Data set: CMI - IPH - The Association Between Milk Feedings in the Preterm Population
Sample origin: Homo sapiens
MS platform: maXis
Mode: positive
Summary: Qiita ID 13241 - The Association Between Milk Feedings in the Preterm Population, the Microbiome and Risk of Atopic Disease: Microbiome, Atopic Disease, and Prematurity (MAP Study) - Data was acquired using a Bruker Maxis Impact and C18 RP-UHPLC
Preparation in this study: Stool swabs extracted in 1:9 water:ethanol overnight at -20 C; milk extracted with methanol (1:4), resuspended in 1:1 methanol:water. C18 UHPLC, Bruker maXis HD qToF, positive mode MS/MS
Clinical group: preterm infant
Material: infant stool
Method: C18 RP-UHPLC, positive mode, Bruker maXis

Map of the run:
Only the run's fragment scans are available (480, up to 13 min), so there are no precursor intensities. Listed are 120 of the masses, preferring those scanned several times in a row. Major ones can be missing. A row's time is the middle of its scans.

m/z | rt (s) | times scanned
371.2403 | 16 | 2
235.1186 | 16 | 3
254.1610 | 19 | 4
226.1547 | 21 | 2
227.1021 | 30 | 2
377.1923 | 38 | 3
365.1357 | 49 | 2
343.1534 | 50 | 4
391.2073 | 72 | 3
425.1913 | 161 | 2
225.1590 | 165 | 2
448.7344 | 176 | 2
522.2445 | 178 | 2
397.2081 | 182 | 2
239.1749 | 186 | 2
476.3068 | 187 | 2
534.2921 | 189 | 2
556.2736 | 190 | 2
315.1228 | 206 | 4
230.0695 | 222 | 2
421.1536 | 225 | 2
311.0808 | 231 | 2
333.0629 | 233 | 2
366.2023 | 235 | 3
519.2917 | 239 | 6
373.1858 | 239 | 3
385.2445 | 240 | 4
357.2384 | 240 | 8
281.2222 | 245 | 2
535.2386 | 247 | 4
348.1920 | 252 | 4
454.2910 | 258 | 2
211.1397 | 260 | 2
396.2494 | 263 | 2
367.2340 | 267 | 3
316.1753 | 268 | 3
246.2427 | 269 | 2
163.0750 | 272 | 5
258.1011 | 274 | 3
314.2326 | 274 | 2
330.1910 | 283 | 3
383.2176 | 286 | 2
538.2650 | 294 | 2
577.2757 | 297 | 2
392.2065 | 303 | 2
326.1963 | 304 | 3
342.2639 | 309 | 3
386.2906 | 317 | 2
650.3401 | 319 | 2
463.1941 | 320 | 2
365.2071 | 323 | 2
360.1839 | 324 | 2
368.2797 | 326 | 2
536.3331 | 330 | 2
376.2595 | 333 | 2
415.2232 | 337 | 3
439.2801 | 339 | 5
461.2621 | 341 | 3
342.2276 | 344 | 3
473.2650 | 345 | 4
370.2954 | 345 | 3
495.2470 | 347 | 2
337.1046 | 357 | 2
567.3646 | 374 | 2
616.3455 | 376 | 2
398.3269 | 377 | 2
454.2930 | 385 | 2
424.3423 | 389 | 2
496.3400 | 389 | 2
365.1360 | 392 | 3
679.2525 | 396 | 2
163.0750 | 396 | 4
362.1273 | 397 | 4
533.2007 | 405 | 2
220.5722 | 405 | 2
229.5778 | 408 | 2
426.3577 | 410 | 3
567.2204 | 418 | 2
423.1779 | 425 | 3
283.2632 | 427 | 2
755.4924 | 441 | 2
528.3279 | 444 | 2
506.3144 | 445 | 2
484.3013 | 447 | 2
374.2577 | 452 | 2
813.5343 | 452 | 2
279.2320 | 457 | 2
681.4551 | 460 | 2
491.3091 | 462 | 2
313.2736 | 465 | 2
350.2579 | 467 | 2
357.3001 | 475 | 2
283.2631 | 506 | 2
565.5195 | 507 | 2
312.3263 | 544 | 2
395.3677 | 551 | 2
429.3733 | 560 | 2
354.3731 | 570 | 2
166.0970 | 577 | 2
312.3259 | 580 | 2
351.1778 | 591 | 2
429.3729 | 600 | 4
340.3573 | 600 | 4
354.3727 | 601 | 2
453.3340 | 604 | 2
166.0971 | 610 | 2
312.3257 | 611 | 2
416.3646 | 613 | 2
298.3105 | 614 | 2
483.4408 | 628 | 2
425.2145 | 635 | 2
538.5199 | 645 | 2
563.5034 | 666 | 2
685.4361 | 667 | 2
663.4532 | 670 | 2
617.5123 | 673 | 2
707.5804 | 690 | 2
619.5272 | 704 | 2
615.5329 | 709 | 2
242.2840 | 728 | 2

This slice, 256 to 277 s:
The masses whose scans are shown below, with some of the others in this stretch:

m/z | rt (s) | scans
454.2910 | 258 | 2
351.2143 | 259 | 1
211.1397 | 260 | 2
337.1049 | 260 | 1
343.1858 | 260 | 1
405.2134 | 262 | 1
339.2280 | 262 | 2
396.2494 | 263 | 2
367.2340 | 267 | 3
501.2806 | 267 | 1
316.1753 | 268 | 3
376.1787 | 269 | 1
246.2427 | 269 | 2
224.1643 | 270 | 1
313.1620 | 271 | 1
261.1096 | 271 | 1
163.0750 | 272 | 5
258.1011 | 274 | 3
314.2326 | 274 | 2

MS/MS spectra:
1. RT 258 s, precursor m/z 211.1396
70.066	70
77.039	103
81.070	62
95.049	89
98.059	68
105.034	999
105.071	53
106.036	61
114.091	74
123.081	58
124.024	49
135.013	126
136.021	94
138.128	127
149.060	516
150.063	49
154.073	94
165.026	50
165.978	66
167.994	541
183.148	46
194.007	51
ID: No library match. No formula scored well. Small ions: 138.128 C9H16N+.

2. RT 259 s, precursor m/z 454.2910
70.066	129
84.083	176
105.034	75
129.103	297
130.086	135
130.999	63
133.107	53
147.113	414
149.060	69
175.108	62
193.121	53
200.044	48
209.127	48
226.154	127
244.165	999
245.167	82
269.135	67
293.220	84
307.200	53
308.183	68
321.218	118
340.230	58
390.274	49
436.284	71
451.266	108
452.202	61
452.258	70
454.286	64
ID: Ion C23H40N3O6+, likely [M+H]+ of C23H39N3O6; structure open. Class: Carboxylic acids and derivatives.
Assigned peaks: 70.066 C4H8N+; 105.034 C7H5O+; 129.103 C6H13N2O+; 130.086 C6H12NO2+; 147.113 C6H15N2O2+; 149.060 C9H9O2+; 175.108 C7H15N2O3+; 193.121 C12H17O2+; 226.154 C11H20N3O2+; 244.165 C11H22N3O3+; 390.274 C22H36N3O3+ (CH2O2 + H2O lost); 454.286 precursor

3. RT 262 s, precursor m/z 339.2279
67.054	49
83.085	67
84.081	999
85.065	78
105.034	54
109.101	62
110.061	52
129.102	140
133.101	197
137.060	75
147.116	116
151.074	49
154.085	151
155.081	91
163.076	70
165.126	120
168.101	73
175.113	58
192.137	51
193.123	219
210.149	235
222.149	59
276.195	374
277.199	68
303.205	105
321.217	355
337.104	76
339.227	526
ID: Composition C18H31N2O4+; not identified further. Class: Carboxylic acids and derivatives.
Assigned peaks: 67.054 C5H7+; 83.085 C6H11+; 84.081 C5H10N+; 85.065 C5H9O+; 105.034 C7H5O+; 109.101 C8H13+; 110.061 C6H8NO+; 129.102 C6H13N2O+; 133.101 C10H13+; 137.060 C8H9O2+; 147.116 C11H15+; 151.074 C9H11O2+; 155.081 C7H11N2O2+; 163.076 C10H11O2+; 165.126 C11H17O+; 168.101 C9H14NO2+; 175.113 C12H15O+; 192.137 C12H18NO+; 193.123 C12H17O2+; 210.149 C12H20NO2+; 222.149 C13H20NO2+; 276.195 C17H26NO2+ (CH5NO2 lost); 303.205 C18H27N2O2+ (2 H2O lost); 321.217 C18H29N2O3+ (H2O lost); 339.227 precursor

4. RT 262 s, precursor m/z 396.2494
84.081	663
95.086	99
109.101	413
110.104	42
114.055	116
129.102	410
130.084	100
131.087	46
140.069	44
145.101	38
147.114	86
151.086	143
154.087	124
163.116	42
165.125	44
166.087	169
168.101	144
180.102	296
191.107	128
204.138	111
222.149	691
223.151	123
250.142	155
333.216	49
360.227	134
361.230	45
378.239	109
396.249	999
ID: Ion C20H34N3O5+, likely [M+H]+ of C20H33N3O5; structure open. Class: Carboxylic acids and derivatives.
Assigned peaks: 84.081 C5H10N+; 95.086 C7H11+; 109.101 C8H13+; 114.055 C5H8NO2+; 129.102 C6H13N2O+; 145.101 C11H13+; 151.086 C8H11N2O+; 154.087 C8H12NO2+; 166.087 C9H12NO2+; 168.101 C9H14NO2+; 180.102 C10H14NO2+; 191.107 C12H15O2+; 204.138 C13H18NO+; 222.149 C13H20NO2+; 333.216 C19H29N2O3+ (CH5NO2 lost); 360.227 C20H30N3O3+ (2 H2O lost); 378.239 C20H32N3O4+ (H2O lost); 396.249 precursor

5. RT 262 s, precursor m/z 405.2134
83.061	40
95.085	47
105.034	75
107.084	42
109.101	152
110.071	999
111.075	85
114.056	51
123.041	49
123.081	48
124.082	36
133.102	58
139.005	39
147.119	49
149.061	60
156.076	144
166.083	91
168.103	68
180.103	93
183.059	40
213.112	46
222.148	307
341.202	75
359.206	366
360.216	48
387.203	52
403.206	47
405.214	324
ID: Ion C20H29N4O5+, likely [M+H]+ of C20H28N4O5; structure open.
Assigned peaks: 83.061 C4H7N2+; 95.085 C7H11+; 105.034 C7H5O+; 109.101 C8H13+; 110.071 C5H8N3+; 123.081 C8H11O+; 133.102 C10H13+; 149.061 C9H9O2+; 156.076 C6H10N3O2+; 168.103 C9H14NO2+; 222.148 C13H20NO2+; 387.203 C20H27N4O4+ (H2O lost); 405.214 precursor

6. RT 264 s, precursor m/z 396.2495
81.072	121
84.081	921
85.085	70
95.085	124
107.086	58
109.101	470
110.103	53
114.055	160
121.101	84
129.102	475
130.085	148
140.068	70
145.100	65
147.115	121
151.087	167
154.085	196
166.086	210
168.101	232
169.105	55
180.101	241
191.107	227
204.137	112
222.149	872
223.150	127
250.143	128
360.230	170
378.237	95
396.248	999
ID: Ion C20H34N3O5+, likely [M+H]+ of C20H33N3O5; structure open.
Assigned peaks: 84.081 C5H10N+; 95.085 C7H11+; 107.086 C8H11+; 109.101 C8H13+; 114.055 C5H8NO2+; 121.101 C9H13+; 129.102 C6H13N2O+; 145.100 C11H13+; 151.087 C8H11N2O+; 154.085 C8H12NO2+; 166.086 C9H12NO2+; 180.101 C10H14NO2+; 191.107 C12H15O2+; 204.137 C13H18NO+; 222.149 C13H20NO2+; 250.143 C14H20NO3+; 378.237 C20H32N3O4+ (H2O lost); 396.248 precursor

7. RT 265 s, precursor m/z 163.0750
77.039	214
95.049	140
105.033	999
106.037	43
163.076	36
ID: Composition C10H11O2+; not identified further.
Assigned peaks: 77.039 C6H5+ (C4H6O2 lost); 95.049 C6H7O+ (C4H4O lost); 105.033 C7H5O+ (C3H6O lost); 163.076 precursor

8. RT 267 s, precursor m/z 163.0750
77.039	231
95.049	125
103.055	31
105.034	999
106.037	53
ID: Composition C10H11O2+; not identified further.
Assigned peaks: 77.039 C6H5+ (C4H6O2 lost); 95.049 C6H7O+ (C4H4O lost); 105.034 C7H5O+ (C3H6O lost)

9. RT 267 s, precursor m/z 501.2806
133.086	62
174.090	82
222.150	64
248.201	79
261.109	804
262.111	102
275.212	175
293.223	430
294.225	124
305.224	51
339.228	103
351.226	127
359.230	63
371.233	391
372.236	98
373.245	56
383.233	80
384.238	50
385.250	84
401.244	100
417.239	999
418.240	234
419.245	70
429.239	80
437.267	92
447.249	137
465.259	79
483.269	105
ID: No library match. No formula scored well. Neutral losses: H2O to 483.269, 3 H2O to 447.249, C6H10O5 to 339.228. Small ions: 133.086 C6H13O3+.

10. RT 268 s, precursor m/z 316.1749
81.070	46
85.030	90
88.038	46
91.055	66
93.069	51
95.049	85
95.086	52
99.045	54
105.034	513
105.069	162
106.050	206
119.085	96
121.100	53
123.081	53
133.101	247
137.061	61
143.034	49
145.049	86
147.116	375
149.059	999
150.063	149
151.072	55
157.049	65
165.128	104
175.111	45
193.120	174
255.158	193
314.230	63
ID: Composition C15H26NO6+; not identified further.
Assigned peaks: 81.070 C6H9+; 88.038 C3H6NO2+; 91.055 C7H7+; 93.069 C7H9+; 95.049 C6H7O+; 95.086 C7H11+; 99.045 C5H7O2+; 105.034 C7H5O+; 105.069 C8H9+; 106.050 C3H8NO3+; 119.085 C9H11+; 121.100 C9H13+; 123.081 C8H11O+; 133.101 C10H13+; 143.034 C6H7O4+; 145.049 C6H9O4+; 147.116 C11H15+; 149.059 C9H9O2+; 157.049 C7H9O4+; 165.128 C11H17O+; 175.111 C12H15O+; 255.158 C14H23O4+ (CH3NO2 lost)

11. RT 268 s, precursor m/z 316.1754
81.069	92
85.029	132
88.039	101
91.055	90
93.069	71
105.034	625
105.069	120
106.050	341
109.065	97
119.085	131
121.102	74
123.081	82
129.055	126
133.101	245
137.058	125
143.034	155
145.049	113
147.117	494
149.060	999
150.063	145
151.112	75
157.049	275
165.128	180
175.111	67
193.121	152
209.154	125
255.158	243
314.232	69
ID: Composition C15H26NO6+; not identified further.
Assigned peaks: 81.069 C6H9+; 85.029 C4H5O2+; 88.039 C3H6NO2+; 91.055 C7H7+; 93.069 C7H9+; 105.034 C7H5O+; 105.069 C8H9+; 106.050 C3H8NO3+; 109.065 C7H9O+; 119.085 C9H11+; 121.102 C9H13+; 123.081 C8H11O+; 129.055 C6H9O3+; 133.101 C10H13+; 143.034 C6H7O4+; 145.049 C6H9O4+; 147.117 C11H15+; 149.060 C9H9O2+; 151.112 C10H15O+; 157.049 C7H9O4+; 165.128 C11H17O+; 175.111 C12H15O+; 193.121 C12H17O2+; 209.154 C13H21O2+

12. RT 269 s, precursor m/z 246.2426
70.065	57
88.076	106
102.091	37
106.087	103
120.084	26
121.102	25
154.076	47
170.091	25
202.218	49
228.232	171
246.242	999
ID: Composition C14H32NO2+; not identified further. Class: Fatty Acyls.
Assigned peaks: 228.232 C14H30NO+ (H2O lost); 246.242 precursor

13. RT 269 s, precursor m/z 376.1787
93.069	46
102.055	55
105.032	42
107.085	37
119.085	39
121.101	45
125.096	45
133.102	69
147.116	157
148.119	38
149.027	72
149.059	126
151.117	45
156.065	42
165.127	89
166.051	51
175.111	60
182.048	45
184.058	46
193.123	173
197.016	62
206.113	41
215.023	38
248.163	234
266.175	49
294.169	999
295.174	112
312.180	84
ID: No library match. Tentative formulas, best first: C17H30NO6S+ 0.28. Small ions: 165.127 C11H17O+, 147.116 C11H15+, 102.055 C4H8NO2+.

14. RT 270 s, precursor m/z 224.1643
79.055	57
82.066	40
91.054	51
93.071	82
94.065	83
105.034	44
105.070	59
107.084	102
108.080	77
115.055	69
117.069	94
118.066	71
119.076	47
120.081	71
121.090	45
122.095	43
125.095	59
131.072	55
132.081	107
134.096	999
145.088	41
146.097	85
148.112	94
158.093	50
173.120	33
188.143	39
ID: Ion C13H22NO2+, likely [M+H]+ of C13H21NO2; structure open.
Assigned peaks: 91.054 C7H7+; 94.065 C6H8N+; 105.034 C7H5O+; 105.070 C8H9+; 115.055 C9H7+; 117.069 C9H9+; 118.066 C8H8N+; 120.081 C8H10N+; 122.095 C8H12N+; 134.096 C9H12N+ (C4H10O2 lost); 146.097 C10H12N+; 148.112 C10H14N+ (C3H8O2 lost)

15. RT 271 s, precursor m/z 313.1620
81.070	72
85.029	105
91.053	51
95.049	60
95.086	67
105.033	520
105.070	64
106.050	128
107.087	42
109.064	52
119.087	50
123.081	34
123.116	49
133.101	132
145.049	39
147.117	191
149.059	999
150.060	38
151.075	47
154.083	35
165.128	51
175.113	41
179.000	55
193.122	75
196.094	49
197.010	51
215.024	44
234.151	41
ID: Ion formula probably C14H26NaO6+. This spectrum alone may not be enough to confirm it.
Assigned peaks: 81.070 C6H9+; 85.029 C4H5O2+; 91.053 C7H7+; 95.049 C6H7O+; 95.086 C7H11+; 105.033 C7H5O+; 105.070 C8H9+; 109.064 C7H9O+; 123.116 C9H15+; 133.101 C10H13+; 147.117 C11H15+; 149.059 C9H9O2+; 151.075 C9H11O2+; 165.128 C11H17O+; 193.122 C12H17O2+

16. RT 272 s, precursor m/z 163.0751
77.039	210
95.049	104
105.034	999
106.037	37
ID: Composition C10H11O2+; not identified further.
Ranked candidates: Allyl benzoate, C=CCOC(=O)c1ccccc1 as [M+H]+ 20%; Benzoylacetone, CC(=O)CC(=O)c1ccccc1 as [M+H]+ 11%; 3-hydroxypropyl benzoate, O=C(OCCCO)c1ccccc1 as [M+H-H2O]+ 6%; something else 63%
Assigned peaks: 77.039 C6H5+ (C4H6O2 lost); 95.049 C6H7O+ (C4H4O lost); 105.034 C7H5O+ (C3H6O lost)

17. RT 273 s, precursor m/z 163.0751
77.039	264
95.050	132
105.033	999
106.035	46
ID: Composition C10H11O2+; not identified further.
Assigned peaks: 77.039 C6H5+ (C4H6O2 lost); 95.050 C6H7O+ (C4H4O lost); 105.033 C7H5O+ (C3H6O lost)

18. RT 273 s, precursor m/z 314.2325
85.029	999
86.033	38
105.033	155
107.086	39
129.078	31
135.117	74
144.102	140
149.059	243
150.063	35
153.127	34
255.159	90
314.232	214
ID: [M+H]+ of CAR 10:1, C17H31NO4 (rule-based lipid annotation).
Assigned peaks: 85.029 C4H5O2+; 105.033 C7H5O+; 135.117 C10H15+; 144.102 C7H14NO2+; 149.059 C9H9O2+; 255.159 C14H23O4+ (C3H9N lost); 314.232 precursor

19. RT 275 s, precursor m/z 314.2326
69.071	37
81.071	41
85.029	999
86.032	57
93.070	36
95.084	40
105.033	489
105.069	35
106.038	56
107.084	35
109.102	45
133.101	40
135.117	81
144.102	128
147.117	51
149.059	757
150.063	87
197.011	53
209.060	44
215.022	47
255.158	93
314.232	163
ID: CAR 10:1, C17H31NO4, [M+H]+; acylcarnitine by its class-specific fragments.
Assigned peaks: 81.071 C6H9+; 85.029 C4H5O2+; 105.033 C7H5O+; 109.102 C8H13+; 133.101 C10H13+; 135.117 C10H15+; 144.102 C7H14NO2+; 147.117 C11H15+; 149.059 C9H9O2+; 314.232 precursor

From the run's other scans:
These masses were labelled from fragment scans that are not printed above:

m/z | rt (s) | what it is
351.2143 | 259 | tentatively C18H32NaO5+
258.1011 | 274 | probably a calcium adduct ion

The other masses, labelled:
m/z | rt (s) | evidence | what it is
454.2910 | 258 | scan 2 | probably C23H39N3O6 [M+H]+
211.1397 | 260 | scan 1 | unlabelled
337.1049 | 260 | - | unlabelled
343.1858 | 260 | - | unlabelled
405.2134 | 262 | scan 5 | probably C20H28N4O5 [M+H]+
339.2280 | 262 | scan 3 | C18H31N2O4+
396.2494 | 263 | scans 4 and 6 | probably C20H33N3O5 [M+H]+
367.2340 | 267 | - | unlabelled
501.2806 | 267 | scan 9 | unlabelled
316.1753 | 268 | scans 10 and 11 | C15H26NO6+
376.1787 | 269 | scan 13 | unlabelled
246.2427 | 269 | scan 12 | C14H32NO2+
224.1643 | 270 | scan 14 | probably C13H21NO2 [M+H]+
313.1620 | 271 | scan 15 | tentatively C14H26NaO6+
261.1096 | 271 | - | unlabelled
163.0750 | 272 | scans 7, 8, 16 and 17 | C10H11O2+
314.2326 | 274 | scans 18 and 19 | CAR 10:1, C17H31NO4 [M+H]+